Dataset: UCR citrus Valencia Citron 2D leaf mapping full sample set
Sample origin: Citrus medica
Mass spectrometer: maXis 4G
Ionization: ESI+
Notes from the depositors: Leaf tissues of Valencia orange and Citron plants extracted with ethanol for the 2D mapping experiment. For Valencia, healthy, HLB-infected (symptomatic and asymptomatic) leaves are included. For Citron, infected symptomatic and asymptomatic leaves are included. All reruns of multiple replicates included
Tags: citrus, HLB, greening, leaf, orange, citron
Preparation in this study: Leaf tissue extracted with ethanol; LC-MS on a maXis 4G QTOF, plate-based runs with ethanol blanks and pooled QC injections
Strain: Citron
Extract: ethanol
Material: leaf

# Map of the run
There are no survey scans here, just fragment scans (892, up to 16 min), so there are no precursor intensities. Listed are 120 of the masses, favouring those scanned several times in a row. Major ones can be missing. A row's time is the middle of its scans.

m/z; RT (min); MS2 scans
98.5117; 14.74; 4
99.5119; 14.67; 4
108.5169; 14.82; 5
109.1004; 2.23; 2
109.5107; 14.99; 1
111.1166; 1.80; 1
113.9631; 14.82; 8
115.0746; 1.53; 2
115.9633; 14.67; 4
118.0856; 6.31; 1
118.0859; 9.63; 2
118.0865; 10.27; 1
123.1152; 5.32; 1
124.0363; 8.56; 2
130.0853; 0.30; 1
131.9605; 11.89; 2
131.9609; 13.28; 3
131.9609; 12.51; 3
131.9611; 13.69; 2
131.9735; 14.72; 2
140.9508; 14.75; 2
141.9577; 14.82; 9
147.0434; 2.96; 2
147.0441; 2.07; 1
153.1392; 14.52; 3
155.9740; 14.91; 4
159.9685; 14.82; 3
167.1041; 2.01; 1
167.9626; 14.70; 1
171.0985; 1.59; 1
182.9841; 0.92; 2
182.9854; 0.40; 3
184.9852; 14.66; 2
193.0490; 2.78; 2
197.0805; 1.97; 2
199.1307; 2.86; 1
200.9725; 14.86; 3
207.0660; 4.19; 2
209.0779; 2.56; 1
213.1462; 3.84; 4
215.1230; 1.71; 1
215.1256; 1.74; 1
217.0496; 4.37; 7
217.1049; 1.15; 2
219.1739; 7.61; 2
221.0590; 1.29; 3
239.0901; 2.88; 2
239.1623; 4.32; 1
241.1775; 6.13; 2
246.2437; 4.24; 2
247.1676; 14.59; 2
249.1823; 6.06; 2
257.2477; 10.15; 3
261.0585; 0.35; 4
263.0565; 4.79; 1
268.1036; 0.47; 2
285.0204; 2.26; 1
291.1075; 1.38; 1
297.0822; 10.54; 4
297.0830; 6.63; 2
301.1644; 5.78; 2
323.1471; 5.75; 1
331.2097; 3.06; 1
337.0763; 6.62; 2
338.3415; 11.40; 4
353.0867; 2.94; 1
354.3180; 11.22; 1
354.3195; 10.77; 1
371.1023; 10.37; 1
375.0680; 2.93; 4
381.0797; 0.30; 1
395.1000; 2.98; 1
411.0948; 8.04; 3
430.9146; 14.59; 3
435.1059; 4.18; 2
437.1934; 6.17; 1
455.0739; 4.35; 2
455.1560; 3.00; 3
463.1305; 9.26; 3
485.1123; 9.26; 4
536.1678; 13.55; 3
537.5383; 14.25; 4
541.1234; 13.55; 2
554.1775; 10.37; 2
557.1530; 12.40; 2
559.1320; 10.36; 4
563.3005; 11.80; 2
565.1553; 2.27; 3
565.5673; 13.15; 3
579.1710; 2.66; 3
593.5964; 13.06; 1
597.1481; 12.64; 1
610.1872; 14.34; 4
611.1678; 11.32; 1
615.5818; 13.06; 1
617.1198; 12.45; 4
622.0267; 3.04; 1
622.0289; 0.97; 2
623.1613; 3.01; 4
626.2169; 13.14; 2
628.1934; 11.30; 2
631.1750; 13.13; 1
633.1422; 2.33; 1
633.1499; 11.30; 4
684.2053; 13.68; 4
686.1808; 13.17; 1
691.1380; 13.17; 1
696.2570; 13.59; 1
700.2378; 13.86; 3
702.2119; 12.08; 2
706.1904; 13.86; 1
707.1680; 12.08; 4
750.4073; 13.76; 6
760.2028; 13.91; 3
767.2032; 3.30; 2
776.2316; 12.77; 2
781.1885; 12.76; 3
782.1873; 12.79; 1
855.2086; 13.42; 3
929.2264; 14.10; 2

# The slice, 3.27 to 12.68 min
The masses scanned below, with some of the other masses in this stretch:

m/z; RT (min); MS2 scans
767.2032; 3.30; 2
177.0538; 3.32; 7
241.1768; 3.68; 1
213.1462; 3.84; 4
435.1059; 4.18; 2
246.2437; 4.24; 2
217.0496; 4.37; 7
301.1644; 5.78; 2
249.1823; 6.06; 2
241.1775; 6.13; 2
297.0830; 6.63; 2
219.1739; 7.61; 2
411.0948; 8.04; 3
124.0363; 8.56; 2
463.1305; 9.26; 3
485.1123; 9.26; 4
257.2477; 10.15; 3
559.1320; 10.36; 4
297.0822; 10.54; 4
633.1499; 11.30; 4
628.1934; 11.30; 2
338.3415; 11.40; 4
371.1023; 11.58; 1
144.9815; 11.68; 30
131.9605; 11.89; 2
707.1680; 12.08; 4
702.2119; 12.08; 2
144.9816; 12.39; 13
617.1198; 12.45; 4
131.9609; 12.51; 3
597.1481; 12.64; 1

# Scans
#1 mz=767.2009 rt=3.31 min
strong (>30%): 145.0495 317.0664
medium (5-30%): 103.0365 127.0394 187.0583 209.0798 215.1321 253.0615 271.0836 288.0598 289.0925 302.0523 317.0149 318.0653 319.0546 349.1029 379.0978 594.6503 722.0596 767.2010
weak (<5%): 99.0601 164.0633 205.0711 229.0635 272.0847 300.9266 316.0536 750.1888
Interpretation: Assigned product ions: 317.0664 C16H13O7+, 145.0495 C6H9O4+, 127.0394 C6H7O3+. Ion formula probably C34H39O20+.

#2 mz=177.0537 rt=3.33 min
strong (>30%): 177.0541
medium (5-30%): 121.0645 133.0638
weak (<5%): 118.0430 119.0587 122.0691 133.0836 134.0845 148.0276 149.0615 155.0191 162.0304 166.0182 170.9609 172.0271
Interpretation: Tentatively herniarin, COc1ccc2ccc(=O)oc2c1 (C10H8O3, [M+H]+). Likely class: Coumarins and derivatives. A better scan would help confirm this.
Chance of each structure for C10H8O3 [M+H]+:
herniarin, COc1ccc2ccc(=O)oc2c1, p=52%
6-methoxy-3-methylidene-2-benzofuran-1-one, C=C1OC(=O)c2cc(OC)ccc21, p=3%
something else, p=45%

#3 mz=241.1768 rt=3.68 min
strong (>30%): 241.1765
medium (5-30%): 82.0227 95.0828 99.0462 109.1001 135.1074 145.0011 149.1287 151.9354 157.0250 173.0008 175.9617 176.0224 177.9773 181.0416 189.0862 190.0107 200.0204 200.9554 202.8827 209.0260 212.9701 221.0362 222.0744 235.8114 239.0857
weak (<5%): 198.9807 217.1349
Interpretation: Composition C12H26NaO3+; not identified further. This ion alone may not settle the call.

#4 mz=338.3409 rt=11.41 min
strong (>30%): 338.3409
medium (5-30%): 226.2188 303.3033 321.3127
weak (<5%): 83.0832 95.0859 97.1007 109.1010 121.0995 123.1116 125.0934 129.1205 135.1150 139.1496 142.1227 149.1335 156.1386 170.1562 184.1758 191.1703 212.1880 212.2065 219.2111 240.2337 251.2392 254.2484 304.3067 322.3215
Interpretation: Fragments: 321.3127 C22H41O+, 303.3033 C22H39+, 97.1007 C7H13+, 95.0859 C7H11+. Probably FA 22:1 amide, C22H43NO, as [M+H]+.

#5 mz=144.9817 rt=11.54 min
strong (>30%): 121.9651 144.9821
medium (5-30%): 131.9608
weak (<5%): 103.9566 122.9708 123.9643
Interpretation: Reads as inorganic or metal-containing ion.

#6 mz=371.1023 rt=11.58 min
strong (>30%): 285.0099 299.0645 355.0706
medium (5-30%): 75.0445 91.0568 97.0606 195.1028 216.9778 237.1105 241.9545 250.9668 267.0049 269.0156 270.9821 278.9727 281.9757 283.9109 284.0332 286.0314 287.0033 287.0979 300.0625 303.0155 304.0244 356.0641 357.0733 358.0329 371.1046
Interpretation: Reads as siloxane background ion.

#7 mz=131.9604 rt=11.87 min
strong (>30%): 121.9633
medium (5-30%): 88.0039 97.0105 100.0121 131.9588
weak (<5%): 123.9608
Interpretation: Reads as inorganic or metal-containing ion.

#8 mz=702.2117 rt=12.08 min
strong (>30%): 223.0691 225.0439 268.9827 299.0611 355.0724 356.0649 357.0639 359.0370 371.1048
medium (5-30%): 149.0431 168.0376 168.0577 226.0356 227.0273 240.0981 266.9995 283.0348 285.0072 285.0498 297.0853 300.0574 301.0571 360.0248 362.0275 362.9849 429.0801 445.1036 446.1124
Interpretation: Reads as siloxane background ion. A better scan would help confirm this.

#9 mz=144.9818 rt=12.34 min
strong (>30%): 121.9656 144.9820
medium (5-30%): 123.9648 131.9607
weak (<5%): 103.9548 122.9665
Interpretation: Reads as inorganic or metal-containing ion.

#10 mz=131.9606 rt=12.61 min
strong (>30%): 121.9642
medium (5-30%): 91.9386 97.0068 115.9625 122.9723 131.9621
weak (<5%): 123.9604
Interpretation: Reads as inorganic or metal-containing ion.

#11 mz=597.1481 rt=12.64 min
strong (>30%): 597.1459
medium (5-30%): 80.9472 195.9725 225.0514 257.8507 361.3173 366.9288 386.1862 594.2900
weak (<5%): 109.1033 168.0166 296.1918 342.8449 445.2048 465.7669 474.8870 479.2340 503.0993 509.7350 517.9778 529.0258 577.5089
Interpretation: Reads as siloxane background ion. A better scan would help confirm this.

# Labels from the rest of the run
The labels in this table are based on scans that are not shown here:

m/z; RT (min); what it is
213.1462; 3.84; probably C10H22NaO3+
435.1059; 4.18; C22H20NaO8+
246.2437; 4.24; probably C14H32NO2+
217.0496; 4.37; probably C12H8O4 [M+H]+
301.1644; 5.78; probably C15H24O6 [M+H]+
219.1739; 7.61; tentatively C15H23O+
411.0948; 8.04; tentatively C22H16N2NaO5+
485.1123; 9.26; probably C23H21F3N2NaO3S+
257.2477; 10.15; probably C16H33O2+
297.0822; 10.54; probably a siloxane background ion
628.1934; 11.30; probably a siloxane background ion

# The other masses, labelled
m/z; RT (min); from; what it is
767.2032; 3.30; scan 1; tentatively C34H39O20+
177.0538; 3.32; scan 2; tentatively herniarin, C10H8O3 [M+H]+
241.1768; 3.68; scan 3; probably C12H26NaO3+
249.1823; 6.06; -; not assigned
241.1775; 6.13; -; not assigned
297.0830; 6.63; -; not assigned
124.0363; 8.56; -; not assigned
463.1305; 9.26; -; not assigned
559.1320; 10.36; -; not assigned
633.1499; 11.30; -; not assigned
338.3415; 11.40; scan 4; likely FA 22:1 amide, C22H43NO [M+H]+, usually a lab contaminant
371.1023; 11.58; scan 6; probably a siloxane background ion
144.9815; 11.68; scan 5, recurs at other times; probably an inorganic or metal-containing ion (perhaps background, or a peak's tail)
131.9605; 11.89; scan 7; probably an inorganic or metal-containing ion
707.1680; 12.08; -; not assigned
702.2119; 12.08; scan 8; probably a siloxane background ion
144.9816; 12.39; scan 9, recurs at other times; probably an inorganic or metal-containing ion (perhaps background, or a peak's tail)
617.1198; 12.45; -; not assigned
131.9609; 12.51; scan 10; probably an inorganic or metal-containing ion
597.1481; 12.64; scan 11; probably a siloxane background ion